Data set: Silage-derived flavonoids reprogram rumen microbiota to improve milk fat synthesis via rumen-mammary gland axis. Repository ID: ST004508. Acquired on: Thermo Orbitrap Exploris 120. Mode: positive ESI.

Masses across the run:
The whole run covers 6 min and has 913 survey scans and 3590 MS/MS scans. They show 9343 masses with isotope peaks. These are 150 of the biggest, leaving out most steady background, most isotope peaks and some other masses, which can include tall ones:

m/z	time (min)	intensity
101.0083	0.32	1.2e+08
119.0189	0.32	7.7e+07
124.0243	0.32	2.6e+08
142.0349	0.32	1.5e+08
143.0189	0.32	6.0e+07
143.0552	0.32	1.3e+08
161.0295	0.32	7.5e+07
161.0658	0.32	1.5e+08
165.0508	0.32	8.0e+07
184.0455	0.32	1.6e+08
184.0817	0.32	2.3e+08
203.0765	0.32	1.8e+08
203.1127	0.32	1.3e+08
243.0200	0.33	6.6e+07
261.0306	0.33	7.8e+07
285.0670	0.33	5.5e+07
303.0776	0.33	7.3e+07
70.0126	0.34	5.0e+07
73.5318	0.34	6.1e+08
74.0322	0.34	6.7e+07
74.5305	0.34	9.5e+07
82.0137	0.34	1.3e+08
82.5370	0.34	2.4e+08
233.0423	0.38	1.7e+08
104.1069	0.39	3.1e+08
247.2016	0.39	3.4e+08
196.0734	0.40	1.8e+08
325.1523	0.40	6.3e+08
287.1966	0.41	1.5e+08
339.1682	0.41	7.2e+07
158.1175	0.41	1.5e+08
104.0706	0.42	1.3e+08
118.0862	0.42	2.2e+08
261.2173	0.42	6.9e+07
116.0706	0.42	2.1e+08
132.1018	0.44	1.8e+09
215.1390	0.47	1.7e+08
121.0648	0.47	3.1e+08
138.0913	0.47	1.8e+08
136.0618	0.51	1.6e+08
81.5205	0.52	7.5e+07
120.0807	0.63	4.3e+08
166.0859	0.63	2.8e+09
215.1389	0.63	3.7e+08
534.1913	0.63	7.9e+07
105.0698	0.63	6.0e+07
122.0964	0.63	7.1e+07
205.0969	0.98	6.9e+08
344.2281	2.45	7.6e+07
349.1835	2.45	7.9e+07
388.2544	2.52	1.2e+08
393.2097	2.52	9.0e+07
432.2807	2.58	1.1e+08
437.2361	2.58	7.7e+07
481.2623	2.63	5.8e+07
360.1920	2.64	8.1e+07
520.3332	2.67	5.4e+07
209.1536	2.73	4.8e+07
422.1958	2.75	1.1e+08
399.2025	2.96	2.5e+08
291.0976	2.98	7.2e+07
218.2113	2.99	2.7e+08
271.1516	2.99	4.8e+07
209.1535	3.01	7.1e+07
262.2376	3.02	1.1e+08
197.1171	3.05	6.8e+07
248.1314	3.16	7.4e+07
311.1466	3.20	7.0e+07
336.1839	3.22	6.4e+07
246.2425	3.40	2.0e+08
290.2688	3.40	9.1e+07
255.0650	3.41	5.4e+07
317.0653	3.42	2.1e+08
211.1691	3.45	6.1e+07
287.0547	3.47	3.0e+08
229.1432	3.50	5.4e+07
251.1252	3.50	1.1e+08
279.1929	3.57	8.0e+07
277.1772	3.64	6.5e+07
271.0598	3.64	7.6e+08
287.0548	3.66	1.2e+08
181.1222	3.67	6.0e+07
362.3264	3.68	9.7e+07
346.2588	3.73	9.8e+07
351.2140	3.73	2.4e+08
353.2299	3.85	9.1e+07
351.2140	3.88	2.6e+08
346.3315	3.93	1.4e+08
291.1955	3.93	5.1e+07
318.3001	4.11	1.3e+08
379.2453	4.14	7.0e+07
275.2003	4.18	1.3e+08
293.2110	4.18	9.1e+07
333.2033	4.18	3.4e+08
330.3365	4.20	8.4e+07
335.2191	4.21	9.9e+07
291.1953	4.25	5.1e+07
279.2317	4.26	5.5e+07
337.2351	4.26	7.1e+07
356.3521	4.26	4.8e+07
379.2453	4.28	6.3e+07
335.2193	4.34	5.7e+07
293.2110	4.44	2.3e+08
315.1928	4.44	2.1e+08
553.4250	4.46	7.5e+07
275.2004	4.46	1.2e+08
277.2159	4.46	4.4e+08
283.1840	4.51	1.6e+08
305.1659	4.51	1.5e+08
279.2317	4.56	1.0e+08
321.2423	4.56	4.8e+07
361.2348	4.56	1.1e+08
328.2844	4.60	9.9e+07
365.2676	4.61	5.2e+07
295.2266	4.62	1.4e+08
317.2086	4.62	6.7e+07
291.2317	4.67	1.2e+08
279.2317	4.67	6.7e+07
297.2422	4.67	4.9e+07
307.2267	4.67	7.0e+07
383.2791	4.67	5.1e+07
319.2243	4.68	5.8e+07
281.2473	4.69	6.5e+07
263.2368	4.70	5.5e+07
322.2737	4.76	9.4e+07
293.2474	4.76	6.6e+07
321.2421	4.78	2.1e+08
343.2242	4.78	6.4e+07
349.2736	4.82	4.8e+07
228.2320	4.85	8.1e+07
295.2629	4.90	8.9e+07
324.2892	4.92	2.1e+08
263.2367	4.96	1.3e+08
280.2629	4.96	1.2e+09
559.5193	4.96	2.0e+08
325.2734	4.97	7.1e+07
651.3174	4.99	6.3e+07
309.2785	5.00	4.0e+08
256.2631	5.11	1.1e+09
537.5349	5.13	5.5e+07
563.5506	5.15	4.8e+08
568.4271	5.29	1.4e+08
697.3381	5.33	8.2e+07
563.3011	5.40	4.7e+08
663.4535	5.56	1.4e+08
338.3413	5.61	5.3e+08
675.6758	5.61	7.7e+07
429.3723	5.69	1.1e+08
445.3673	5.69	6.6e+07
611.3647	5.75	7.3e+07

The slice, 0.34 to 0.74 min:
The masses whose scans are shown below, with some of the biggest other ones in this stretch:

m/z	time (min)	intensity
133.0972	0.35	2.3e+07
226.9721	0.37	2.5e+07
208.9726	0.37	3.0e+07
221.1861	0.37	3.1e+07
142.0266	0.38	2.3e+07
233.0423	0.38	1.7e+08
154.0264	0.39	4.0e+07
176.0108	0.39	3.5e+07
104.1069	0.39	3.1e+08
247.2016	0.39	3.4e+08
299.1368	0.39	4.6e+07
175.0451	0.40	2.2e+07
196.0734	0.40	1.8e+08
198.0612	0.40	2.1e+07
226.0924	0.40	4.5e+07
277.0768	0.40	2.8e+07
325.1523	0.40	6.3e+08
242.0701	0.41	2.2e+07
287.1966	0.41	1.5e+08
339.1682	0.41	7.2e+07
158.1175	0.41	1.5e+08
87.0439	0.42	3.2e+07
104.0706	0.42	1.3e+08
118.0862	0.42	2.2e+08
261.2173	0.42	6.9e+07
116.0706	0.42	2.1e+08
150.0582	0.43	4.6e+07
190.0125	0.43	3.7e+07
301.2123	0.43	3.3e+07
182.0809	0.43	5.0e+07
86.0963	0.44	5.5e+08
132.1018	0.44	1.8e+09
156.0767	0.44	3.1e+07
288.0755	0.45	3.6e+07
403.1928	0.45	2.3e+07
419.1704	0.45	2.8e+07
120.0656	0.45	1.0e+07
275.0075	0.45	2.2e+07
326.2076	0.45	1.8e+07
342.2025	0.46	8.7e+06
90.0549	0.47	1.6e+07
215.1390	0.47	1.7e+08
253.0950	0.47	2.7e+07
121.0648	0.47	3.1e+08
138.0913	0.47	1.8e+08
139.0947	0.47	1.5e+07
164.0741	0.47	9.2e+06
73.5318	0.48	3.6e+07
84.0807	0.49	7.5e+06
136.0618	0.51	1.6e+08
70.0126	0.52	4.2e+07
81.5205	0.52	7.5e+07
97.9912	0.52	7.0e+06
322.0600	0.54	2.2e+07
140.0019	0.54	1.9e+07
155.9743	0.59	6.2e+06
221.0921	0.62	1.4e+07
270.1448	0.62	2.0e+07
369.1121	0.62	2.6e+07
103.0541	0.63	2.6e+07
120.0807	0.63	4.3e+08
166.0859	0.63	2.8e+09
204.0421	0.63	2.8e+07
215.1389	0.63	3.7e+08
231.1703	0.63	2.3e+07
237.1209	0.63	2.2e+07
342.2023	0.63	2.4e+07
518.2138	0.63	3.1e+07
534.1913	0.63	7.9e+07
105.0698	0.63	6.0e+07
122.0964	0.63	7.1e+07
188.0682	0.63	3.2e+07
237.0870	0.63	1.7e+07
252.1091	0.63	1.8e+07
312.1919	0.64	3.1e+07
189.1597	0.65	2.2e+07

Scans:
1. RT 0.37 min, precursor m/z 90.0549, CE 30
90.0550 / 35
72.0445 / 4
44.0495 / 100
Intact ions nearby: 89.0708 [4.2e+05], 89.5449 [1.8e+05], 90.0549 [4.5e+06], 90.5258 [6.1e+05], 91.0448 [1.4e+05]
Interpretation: Tentatively Alanine, CC(N)C(=O)O (C3H7NO2, [M+H]+). Likely class: Carboxylic acids and derivatives.
Peak assignments: 44.0495: C2H6N+ (loss of CH2O2) | 72.0445: C3H6NO+ (loss of H2O) | 90.0550: precursor
Ranked candidates for C3H7NO2 [M+H]+: 0.51 Alanine, CC(N)C(=O)O | 0.13 Sarcosine, CNCC(=O)O | 0.36 other

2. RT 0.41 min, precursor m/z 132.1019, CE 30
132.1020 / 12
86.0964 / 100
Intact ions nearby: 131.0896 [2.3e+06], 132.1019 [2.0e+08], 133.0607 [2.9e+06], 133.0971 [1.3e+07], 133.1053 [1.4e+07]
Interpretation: Composition C6H14NO2+; not identified further. Likely class: Carboxylic acids and derivatives.
Peak assignments: 86.0964: C5H12N+ (loss of CH2O2) | 132.1020: precursor

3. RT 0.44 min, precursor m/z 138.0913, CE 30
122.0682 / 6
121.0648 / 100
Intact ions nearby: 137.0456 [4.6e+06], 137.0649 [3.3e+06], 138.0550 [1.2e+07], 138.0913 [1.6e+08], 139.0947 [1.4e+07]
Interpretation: Composition C8H12NO+; not identified further.
Peak assignments: 121.0648: C8H9O+ (loss of NH3)

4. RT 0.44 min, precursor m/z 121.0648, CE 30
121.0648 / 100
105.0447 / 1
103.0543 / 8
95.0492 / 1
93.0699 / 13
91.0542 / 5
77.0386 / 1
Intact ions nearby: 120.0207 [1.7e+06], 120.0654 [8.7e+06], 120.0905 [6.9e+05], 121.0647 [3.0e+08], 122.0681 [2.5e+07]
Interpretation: Comes out with scan 3, which has this ion among its fragments, so it may be a piece formed before the scan. Without that clue: Composition C8H9O+; not identified further.
Peak assignments: 77.0386: C6H5+ (loss of C2H4O) | 91.0542: C7H7+ (loss of CH2O) | 93.0699: C7H9+ (loss of CO) | 95.0492: C6H7O+ (loss of C2H2) | 103.0543: C8H7+ (loss of H2O) | 121.0648: precursor

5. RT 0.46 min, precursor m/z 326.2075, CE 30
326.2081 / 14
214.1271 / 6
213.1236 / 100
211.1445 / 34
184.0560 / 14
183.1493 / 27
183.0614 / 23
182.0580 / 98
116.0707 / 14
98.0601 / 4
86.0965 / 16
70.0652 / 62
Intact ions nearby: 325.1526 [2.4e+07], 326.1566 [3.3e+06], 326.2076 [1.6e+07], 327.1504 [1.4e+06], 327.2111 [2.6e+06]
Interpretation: C16H28N3O4+; most likely C16H27N3O4 as [M+H]+. No structure assigned. Likely class: Polypeptides.
Peak assignments: 70.0652: C4H8N+ | 86.0965: C5H12N+ | 98.0601: C5H8NO+ | 116.0707: C5H10NO2+ | 182.0580: C9H10O4+• | 183.1493: C10H19N2O+ | 211.1445: C11H19N2O2+ | 213.1236: C10H17N2O3+ | 326.2081: precursor
Ranked candidates for C16H27N3O4 [M+H]+: 0.24 Leu-Pro-Pro, CC(C)CC(N)C(=O)N1CCCC1C(=O)N1CCCC1C(=O)O | 0.23 Ile-Pro-Pro, CCC(C)C(N)C(=O)N1CCCC1C(=O)N1CCCC1C(=O)O | 0.53 other

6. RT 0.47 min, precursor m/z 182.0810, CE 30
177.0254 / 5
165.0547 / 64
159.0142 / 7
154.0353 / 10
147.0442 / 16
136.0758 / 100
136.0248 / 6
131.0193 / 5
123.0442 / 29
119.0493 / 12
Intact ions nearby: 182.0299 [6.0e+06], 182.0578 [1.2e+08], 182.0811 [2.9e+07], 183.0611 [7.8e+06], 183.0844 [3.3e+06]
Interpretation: C9H11NO3, seen as [M+H]+. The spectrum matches Tyrosine, NC(Cc1ccc(O)cc1)C(=O)O (MSI level 2).
Peak assignments: 119.0493: C8H7O+ (loss of CH5NO2) | 123.0442: C7H7O2+ (loss of C2H5NO) | 136.0758: C8H10NO+ (loss of CH2O2) | 147.0442: C9H7O2+ (loss of H2O + NH3) | 165.0547: C9H9O3+ (loss of NH3)

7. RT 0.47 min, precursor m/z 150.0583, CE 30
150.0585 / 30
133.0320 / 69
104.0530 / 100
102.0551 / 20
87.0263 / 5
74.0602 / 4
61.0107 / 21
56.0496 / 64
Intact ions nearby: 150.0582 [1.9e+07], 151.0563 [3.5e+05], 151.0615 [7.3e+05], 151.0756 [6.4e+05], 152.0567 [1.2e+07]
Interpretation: [M+H]+, C5H11NO2S, C(CC(N)C(=O)O)SC, Methionine [level 2]. Compound class: Carboxylic acids and derivatives.
Peak assignments: 56.0496: C3H6N+ (loss of C2H6O2S) | 61.0107: C2H5S+ (loss of C3H7NO2) | 74.0602: C3H8NO+ (loss of C2H4OS) | 87.0263: C4H7S+ (loss of CH5NO2) | 102.0551: C4H8NO2+ (loss of CH4S) | 104.0530: C4H10NS+ (loss of CH2O2) | 133.0320: C5H9O2S+ (loss of NH3) | 150.0585: precursor

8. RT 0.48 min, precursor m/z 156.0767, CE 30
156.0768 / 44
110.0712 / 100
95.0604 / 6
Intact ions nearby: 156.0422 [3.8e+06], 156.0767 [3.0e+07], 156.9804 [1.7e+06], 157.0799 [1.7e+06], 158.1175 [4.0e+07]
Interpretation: Composition C6H10N3O2+; not identified further. Possibly formed in the source.
Peak assignments: 95.0604: C5H7N2+ (loss of CH3NO2) | 110.0712: C5H8N3+ (loss of CH2O2) | 156.0768: precursor

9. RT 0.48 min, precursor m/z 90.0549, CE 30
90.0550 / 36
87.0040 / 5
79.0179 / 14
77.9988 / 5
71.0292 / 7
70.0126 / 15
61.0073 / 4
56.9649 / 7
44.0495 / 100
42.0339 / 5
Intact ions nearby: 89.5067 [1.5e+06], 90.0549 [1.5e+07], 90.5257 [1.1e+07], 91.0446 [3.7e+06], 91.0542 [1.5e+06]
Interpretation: Tentatively Alanine, CC(N)C(=O)O (C3H7NO2, [M+H]+). Likely class: Carboxylic acids and derivatives. A better scan would help confirm this.
Peak assignments: 42.0339: C2H4N+ (loss of CH4O2) | 44.0495: C2H6N+ (loss of CH2O2) | 90.0550: precursor
Ranked candidates for C3H7NO2 [M+H]+: 0.51 Alanine, CC(N)C(=O)O | 0.04 Sarcosine, CNCC(=O)O | 0.45 other

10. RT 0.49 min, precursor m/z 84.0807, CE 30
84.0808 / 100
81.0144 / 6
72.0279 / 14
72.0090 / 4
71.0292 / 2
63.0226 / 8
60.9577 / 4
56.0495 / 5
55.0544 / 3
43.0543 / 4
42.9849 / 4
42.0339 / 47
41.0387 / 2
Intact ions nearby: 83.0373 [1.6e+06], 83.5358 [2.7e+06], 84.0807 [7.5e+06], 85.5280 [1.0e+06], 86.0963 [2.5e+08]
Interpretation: Composition C5H10N+; not identified further. This ion alone may not settle the call.
Peak assignments: 41.0387: C3H5+ (loss of C2H5N) | 42.0339: C2H4N+ (loss of C3H6) | 43.0543: C3H7+ (loss of C2H3N) | 55.0544: C4H7+ (loss of CH3N) | 56.0495: C3H6N+ (loss of C2H4) | 84.0808: precursor

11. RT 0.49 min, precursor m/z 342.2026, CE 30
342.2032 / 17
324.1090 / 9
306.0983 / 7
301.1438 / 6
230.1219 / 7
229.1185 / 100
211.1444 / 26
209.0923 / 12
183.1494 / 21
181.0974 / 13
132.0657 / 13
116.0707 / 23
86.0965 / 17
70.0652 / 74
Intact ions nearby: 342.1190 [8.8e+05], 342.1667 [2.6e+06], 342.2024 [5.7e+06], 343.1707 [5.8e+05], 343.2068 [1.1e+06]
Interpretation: C16H28N3O5+; most likely C16H27N3O5 as [M+H]+. No structure assigned. Likely class: Carboxylic acids and derivatives.
Peak assignments: 70.0652: C4H8N+ | 86.0965: C5H12N+ | 116.0707: C5H10NO2+ | 132.0657: C5H10NO3+ | 181.0974: C9H13N2O2+ | 183.1494: C10H19N2O+ | 209.0923: C10H13N2O3+ | 211.1444: C11H19N2O2+ | 229.1185: C10H17N2O4+ | 342.2032: precursor
Ranked candidates for C16H27N3O5 [M+H]+: 0.09 CC(C)CC(N)C(=O)N1CCCC1C(=O)N1CC(O)CC1C(=O)O | 0.03 CCC(C)C(N)C(=O)N1CCCC1C(=O)N1CC(O)CC1C(=O)O (in silico) | 0.88 other

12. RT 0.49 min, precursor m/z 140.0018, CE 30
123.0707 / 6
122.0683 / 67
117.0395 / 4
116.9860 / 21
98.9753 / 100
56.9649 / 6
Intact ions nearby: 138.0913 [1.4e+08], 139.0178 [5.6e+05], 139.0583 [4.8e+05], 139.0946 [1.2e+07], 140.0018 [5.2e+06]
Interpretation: Reads as inorganic or metal-containing ion. A better scan would help confirm this.

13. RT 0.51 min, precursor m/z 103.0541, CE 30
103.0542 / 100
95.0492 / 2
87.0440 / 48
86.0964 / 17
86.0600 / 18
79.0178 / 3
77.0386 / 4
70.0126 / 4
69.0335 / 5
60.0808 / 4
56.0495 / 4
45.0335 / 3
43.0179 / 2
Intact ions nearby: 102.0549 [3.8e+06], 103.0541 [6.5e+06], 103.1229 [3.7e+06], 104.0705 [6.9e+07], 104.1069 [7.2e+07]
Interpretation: Small ions: 77.0386 C6H5+.

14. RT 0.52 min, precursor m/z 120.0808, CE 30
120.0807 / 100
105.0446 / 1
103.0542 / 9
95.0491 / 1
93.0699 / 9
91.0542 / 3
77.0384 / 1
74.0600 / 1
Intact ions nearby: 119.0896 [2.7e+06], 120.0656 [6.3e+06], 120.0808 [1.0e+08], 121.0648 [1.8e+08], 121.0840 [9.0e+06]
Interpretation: Composition C8H10N+; not identified further. Possibly formed in the source.
Peak assignments: 77.0384: C6H5+ (loss of C2H5N) | 91.0542: C7H7+ (loss of CH3N) | 93.0699: C7H9+ (loss of HCN) | 103.0542: C8H7+ (loss of NH3) | 120.0807: precursor

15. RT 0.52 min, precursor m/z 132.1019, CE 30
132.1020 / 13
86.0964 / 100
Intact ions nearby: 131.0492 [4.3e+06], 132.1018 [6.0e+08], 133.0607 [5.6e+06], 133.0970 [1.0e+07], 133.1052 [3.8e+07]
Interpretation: C6H14NO2+; most likely C6H13NO2 as [M+H]+. No structure assigned. Likely class: Carboxylic acids and derivatives.
Peak assignments: 86.0964: C5H12N+ (loss of CH2O2) | 132.1020: precursor
Ranked candidates for C6H13NO2 [M+H]+: 0.28 Leucine, CC(C)CC(N)C(=O)O | 0.08 Isoleucine, CCC(C)C(N)C(=O)O | 0.64 other

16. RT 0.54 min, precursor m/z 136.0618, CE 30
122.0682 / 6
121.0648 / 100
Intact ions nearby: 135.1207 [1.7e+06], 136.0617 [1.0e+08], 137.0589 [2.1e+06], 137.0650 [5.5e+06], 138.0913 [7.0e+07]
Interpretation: Tentative composition C5H6N5+. Much of the strong signal is not assigned to this ion.

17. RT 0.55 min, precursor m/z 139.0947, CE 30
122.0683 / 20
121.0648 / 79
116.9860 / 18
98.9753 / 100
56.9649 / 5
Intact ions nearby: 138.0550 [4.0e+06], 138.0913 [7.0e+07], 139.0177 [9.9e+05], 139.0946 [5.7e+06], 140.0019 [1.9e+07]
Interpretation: Composition C8H12NO+; not identified further. The selected precursor is its M+1 isotope peak.

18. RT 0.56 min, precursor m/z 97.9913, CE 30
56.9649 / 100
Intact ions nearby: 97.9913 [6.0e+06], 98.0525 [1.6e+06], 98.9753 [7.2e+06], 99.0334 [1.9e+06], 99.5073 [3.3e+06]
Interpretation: Reads as inorganic or metal-containing ion.

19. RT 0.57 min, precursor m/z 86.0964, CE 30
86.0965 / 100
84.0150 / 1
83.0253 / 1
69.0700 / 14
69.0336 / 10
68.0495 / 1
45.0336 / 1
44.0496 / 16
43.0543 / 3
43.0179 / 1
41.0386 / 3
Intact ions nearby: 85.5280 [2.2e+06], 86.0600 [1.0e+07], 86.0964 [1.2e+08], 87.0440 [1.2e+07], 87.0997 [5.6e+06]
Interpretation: Appears at about the same time as scan 15, whose fragments include this mass, so it may be a piece broken off in the ion source. From this scan alone: C5H12N+; most likely C5H11N as [M+H]+. No structure assigned.
Peak assignments: 41.0386: C3H5+ (loss of C2H7N) | 43.0543: C3H7+ (loss of C2H5N) | 44.0496: C2H6N+ (loss of C3H6) | 69.0700: C5H9+ (loss of NH3) | 86.0965: precursor
Ranked candidates for C5H11N [M+H]+: 0.14 3-methylbutan-1-imine, CC(C)CC=N | 0.07 Piperidine, C1CCNCC1 | 0.04 2-Methylpyrrolidine, CC1CCCN1 | 0.75 other

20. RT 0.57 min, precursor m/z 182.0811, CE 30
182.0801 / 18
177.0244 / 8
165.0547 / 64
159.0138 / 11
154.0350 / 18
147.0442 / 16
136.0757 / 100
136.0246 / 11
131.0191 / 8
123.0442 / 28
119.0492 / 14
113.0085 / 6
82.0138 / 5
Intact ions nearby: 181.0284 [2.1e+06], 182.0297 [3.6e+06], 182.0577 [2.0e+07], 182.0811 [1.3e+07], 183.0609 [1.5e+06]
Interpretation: Likely Tyrosine, NC(Cc1ccc(O)cc1)C(=O)O (C9H11NO3, [M+H]+). A better scan would help confirm this. The spectrum may be mixed.
Peak assignments: 119.0492: C8H7O+ (loss of CH5NO2) | 123.0442: C7H7O2+ (loss of C2H5NO) | 136.0757: C8H10NO+ tyrosine immonium | 147.0442: C9H7O2+ (loss of H2O + NH3) | 165.0547: C9H9O3+ (loss of NH3) | 182.0801: precursor
Ranked candidates for C9H11NO3 [M+H]+: 0.76 Tyrosine, NC(Cc1ccc(O)cc1)C(=O)O | 0.24 other

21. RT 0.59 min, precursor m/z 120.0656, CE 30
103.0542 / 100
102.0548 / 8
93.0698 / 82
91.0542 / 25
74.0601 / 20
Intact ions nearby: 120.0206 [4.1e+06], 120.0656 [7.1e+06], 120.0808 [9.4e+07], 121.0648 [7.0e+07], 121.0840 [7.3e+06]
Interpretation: Composition C4H10NO3+; not identified further. The spectrum may be mixed.

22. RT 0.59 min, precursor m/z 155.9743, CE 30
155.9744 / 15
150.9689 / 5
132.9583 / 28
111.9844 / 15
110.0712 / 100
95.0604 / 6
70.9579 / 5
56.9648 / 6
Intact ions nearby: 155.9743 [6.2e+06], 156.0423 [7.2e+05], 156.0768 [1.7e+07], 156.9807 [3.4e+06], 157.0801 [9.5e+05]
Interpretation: Reads as inorganic or metal-containing ion. The spectrum may be mixed.

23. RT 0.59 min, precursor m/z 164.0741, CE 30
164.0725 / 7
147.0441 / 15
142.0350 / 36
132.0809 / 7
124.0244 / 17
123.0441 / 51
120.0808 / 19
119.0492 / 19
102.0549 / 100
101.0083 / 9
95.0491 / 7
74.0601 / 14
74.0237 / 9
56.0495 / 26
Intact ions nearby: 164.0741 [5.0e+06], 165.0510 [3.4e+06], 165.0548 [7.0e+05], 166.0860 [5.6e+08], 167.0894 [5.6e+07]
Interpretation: Likely S-methylmethionine, C[S+](C)CCC(N)C(=O)O (C6H14NO2S, [M]+).

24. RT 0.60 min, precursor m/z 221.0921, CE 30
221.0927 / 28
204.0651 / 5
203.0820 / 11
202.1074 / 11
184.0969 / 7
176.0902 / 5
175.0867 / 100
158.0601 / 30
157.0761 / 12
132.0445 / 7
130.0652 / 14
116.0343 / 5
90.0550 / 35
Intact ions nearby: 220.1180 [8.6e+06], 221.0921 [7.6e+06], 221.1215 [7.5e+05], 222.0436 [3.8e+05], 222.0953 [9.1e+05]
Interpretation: Tentatively Oxindolylalanine, NC(CC1C(=O)Nc2ccccc21)C(=O)O (C11H12N2O3, [M+H]+).
Peak assignments: 90.0550: C3H8NO2+ | 116.0343: C4H6NO3+ | 130.0652: C9H8N+ (loss of C2H5NO3) | 132.0445: C8H6NO+ (loss of C3H7NO2) | 157.0761: C10H9N2+ (loss of CH2O2 + H2O) | 158.0601: C10H8NO+ (loss of CH5NO2) | 175.0867: C10H11N2O+ (loss of CH2O2) | 203.0820: C11H11N2O2+ (loss of H2O) | 204.0651: C11H10NO3+ (loss of NH3) | 221.0927: precursor
Ranked candidates for C11H12N2O3 [M+H]+: 0.56 Oxindolylalanine, NC(CC1C(=O)Nc2ccccc21)C(=O)O | 0.04 2-(3-amino-2-oxo-3,4-dihydro-1H-quinolin-4-yl)acetic acid, NC1C(=O)Nc2ccccc2C1CC(=O)O | 0.04 2-amino-3-(3-hydroxyindol-3-yl)propanoic acid, NC(CC1(O)C=Nc2ccccc21)C(=O)O | 0.04 O=C(O)C1CC2(O)c3ccccc3NC2N1 | 0.32 other

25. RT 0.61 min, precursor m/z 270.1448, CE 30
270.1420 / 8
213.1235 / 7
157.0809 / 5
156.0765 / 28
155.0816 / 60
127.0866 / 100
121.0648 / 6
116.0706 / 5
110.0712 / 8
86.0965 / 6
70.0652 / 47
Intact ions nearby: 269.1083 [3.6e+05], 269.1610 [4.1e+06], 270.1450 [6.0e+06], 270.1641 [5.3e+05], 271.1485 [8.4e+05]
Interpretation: Tentatively Gly-Pro-Pro, NCC(=O)N1CCCC1C(=O)N1CCCC1C(=O)O or a related isomer (C12H19N3O4, [M+H]+).
Peak assignments: 70.0652: C4H8N+ | 86.0965: C5H12N+ | 110.0712: C5H8N3+ | 116.0706: C5H10NO2+ | 121.0648: C8H9O+ | 127.0866: C6H11N2O+ | 155.0816: C7H11N2O2+ | 156.0765: C6H10N3O2+ | 213.1235: C10H17N2O3+ (loss of C2H3NO) | 270.1420: precursor

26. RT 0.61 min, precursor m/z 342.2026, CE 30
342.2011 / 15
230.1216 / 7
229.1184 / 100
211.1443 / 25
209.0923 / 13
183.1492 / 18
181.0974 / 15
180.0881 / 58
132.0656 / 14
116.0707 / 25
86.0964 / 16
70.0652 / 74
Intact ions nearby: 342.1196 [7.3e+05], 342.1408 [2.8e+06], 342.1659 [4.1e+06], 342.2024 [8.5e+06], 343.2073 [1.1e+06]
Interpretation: C16H28N3O5+; most likely C16H27N3O5 as [M+H]+. No structure assigned. Likely class: Carboxylic acids and derivatives.
Peak assignments: 70.0652: C4H8N+ | 86.0964: C5H12N+ | 116.0707: C5H10NO2+ | 132.0656: C5H10NO3+ | 181.0974: C9H13N2O2+ | 183.1492: C10H19N2O+ | 209.0923: C10H13N2O3+ | 211.1443: C11H19N2O2+ | 229.1184: C10H17N2O4+ | 342.2011: precursor
Ranked candidates for C16H27N3O5 [M+H]+: 0.09 CC(C)CC(N)C(=O)N1CCCC1C(=O)N1CC(O)CC1C(=O)O | 0.03 CCC(C)C(N)C(=O)N1CCCC1C(=O)N1CC(O)CC1C(=O)O (in silico) | 0.88 other

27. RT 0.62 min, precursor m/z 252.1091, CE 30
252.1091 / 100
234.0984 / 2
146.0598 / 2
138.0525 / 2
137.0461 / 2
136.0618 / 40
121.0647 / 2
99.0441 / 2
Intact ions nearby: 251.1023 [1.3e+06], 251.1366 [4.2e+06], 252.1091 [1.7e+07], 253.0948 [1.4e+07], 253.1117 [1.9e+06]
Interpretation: C10H14N5O3+; most likely C10H13N5O3 as [M+H]+. No structure assigned.
Peak assignments: 99.0441: C5H7O2+ | 136.0618: C5H6N5+ | 137.0461: C5H5N4O+ | 234.0984: C10H12N5O2+ (loss of H2O) | 252.1091: precursor
Ranked candidates for C10H13N5O3 [M+H]+: 0.17 cordycepin, Nc1ncnc2c1ncn2C1OC(CO)CC1O | 0.03 Deoxyadenosine, Nc1ncnc2c1ncn2C1CC(O)C(CO)O1 | 0.80 other

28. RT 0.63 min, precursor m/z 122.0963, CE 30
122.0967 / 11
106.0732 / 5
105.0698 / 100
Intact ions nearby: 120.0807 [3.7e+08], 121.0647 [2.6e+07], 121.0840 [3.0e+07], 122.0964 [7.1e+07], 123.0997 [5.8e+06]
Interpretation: Composition C8H12N+; not identified further. Likely class: Benzene and substituted derivatives.
Peak assignments: 105.0698: C8H9+ (loss of NH3) | 122.0967: precursor

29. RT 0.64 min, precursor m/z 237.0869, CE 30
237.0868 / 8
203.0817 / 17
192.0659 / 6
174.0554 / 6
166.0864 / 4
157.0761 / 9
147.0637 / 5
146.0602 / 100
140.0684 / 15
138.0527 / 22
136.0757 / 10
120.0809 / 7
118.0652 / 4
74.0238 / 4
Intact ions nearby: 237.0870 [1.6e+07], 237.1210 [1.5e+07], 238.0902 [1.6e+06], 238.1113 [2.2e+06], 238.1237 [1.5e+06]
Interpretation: C11H13N2O4+; most likely C11H12N2O4 as [M+H]+. No structure assigned.
Peak assignments: 74.0238: C2H4NO2+ | 118.0652: C8H8N+ | 120.0809: C8H10N+ | 136.0757: C8H10NO+ | 146.0602: C9H8NO+ (loss of C2H5NO3) | 157.0761: C10H9N2+ (loss of CH4O4) | 166.0864: C9H12NO2+ (loss of C2HNO2) | 174.0554: C10H8NO2+ (loss of CH5NO2) | 192.0659: C10H10NO3+ (loss of CH3NO) | 237.0868: precursor
Ranked candidates for C11H12N2O4 [M+H]+: 0.21 O=C(O)C1CC2(OO)c3ccccc3NC2N1 | 0.11 NC(CC12OOC1Nc1ccccc12)C(=O)O | 0.08 Formylkynurenine, NC(CC(=O)c1ccccc1NC=O)C(=O)O | 0.07 O=C(O)C1CC2c3ccccc3N(O)C2(O)N1 | 0.06 2-amino-3-[(3S)-3-hydroperoxyindol-3-yl]propanoic acid, NC(CC1(OO)C=Nc2ccccc21)C(=O)O | 0.47 other

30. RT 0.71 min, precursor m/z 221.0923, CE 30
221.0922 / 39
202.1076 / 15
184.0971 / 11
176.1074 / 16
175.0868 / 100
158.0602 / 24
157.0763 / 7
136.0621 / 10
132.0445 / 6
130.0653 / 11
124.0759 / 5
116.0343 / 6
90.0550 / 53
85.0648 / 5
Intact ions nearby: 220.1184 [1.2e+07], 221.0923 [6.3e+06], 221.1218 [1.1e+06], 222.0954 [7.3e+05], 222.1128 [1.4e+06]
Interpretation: Tentatively Oxindolylalanine, NC(CC1C(=O)Nc2ccccc21)C(=O)O (C11H12N2O3, [M+H]+).
Peak assignments: 85.0648: C5H9O+ | 90.0550: C3H8NO2+ | 116.0343: C4H6NO3+ | 124.0759: C7H10NO+ (loss of C4H3NO2) | 130.0653: C9H8N+ (loss of C2H5NO3) | 132.0445: C8H6NO+ (loss of C3H7NO2) | 157.0763: C10H9N2+ (loss of CH2O2 + H2O) | 158.0602: C10H8NO+ (loss of CH5NO2) | 175.0868: C10H11N2O+ (loss of CH2O2) | 221.0922: precursor
Ranked candidates for C11H12N2O3 [M+H]+: 0.55 Oxindolylalanine, NC(CC1C(=O)Nc2ccccc21)C(=O)O | 0.04 2-(3-amino-2-oxo-3,4-dihydro-1H-quinolin-4-yl)acetic acid, NC1C(=O)Nc2ccccc2C1CC(=O)O | 0.04 2-amino-3-(3-hydroxyindol-3-yl)propanoic acid, NC(CC1(O)C=Nc2ccccc21)C(=O)O | 0.04 O=C(O)C1CC2(O)c3ccccc3NC2N1 | 0.33 other

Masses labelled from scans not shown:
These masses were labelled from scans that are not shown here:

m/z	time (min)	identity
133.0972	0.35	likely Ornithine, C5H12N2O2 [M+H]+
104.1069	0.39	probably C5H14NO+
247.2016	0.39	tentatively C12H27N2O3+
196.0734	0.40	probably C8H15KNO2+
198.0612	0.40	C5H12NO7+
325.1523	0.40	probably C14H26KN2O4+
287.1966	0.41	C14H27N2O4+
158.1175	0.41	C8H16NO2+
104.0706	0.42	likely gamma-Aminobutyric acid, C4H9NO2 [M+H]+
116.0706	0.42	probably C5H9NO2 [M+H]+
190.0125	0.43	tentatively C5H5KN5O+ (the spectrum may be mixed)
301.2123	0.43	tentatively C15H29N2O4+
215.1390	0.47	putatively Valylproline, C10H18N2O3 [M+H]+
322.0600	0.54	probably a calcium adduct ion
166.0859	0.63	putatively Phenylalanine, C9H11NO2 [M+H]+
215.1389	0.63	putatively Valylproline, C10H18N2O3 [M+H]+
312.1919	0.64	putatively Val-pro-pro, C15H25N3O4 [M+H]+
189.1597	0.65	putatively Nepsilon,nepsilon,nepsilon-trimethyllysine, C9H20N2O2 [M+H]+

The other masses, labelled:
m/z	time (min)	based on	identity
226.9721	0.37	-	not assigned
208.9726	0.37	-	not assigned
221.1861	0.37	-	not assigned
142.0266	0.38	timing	probably [M+K]+ of the molecule that gives 104.0706 (likely gamma-Aminobutyric acid)
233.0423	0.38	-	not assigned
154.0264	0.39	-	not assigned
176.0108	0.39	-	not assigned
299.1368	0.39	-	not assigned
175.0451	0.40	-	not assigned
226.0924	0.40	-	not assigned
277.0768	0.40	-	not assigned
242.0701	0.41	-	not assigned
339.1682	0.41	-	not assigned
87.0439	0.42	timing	probably [M+H-NH3]+ of the molecule that gives 104.0706 (likely gamma-Aminobutyric acid)
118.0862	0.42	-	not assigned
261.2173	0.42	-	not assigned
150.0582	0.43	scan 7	putatively Methionine, C5H11NO2S [M+H]+
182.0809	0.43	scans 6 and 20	putatively Tyrosine, C9H11NO3 [M+H]+
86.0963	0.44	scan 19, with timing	C5H12N+, probably an in-source fragment of the molecule that gives 132.1018 (C6H13NO2)
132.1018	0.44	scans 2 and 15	probably C6H13NO2 [M+H]+
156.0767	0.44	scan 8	C6H10N3O2+
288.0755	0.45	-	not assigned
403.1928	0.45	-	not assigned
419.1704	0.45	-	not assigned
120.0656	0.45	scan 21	probably C4H10NO3+ (the spectrum may be mixed)
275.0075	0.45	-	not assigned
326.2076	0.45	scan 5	probably C16H27N3O4 [M+H]+
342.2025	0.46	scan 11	probably C16H27N3O5 [M+H]+
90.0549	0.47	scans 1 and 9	tentatively Alanine, C3H7NO2 [M+H]+
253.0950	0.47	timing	probably [M+K]+ of the molecule that gives 215.1390 (putatively Valylproline)
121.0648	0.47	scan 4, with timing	C8H9O+, probably an in-source fragment of the molecule that gives 138.0913 (C8H12NO+)
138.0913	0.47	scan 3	C8H12NO+
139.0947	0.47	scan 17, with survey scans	probably an isotope peak of 138.0913
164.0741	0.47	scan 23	likely S-methylmethionine, C6H14NO2S [M]+
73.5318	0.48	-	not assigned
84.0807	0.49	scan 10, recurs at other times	probably C5H10N+ (perhaps background, or a peak's tail)
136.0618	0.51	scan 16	tentatively C5H6N5+ (the spectrum may be mixed)
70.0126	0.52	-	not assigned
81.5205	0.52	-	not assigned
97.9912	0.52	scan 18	probably an inorganic or metal-containing ion
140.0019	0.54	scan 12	probably an inorganic or metal-containing ion
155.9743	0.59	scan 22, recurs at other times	probably an inorganic or metal-containing ion (perhaps background, or a peak's tail)
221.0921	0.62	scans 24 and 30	tentatively Oxindolylalanine, C11H12N2O3 [M+H]+
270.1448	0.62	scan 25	tentatively Gly-Pro-Pro or an isomer, C12H19N3O4 [M+H]+
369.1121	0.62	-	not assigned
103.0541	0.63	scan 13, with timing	probably an in-source fragment of the molecule that gives 120.0807 (C8H10N+)
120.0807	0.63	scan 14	C8H10N+
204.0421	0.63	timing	probably [M+K]+ of the molecule that gives 166.0859 (putatively Phenylalanine)
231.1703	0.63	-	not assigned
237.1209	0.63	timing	probably [M+Na]+ of the molecule that gives 215.1389 (putatively Valylproline)
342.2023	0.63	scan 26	probably C16H27N3O5 [M+H]+
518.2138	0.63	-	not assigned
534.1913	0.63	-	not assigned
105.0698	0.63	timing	probably an in-source fragment of the molecule that gives 122.0964 (C8H12N+)
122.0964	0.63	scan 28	C8H12N+
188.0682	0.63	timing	probably [M+Na]+ of the molecule that gives 166.0859 (putatively Phenylalanine)
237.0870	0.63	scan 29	probably C11H12N2O4 [M+H]+
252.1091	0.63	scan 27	probably C10H13N5O3 [M+H]+

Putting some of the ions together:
- At 0.42 min, 3 masses probably come from one molecule, likely gamma-Aminobutyric acid (C4H9NO2): 104.0706 [M+H]+, 142.0266 [M+K]+ and 87.0439 [M+H-NH3]+.
- At 0.44 min, 2 masses probably come from one molecule, C6H13NO2: 132.1018 [M+H]+ and 86.0963 fragment.
- At 0.47 min, 2 masses probably come from one molecule, putatively Valylproline (C10H18N2O3): 215.1390 [M+H]+ and 253.0950 [M+K]+.
- At 0.63 min, 3 masses probably come from one molecule, putatively Phenylalanine (C9H11NO2): 166.0859 [M+H]+, 188.0682 [M+Na]+ and 204.0421 [M+K]+.
- At 0.63 min, 2 masses probably come from one molecule, putatively Valylproline (C10H18N2O3): 215.1389 [M+H]+ and 237.1209 [M+Na]+.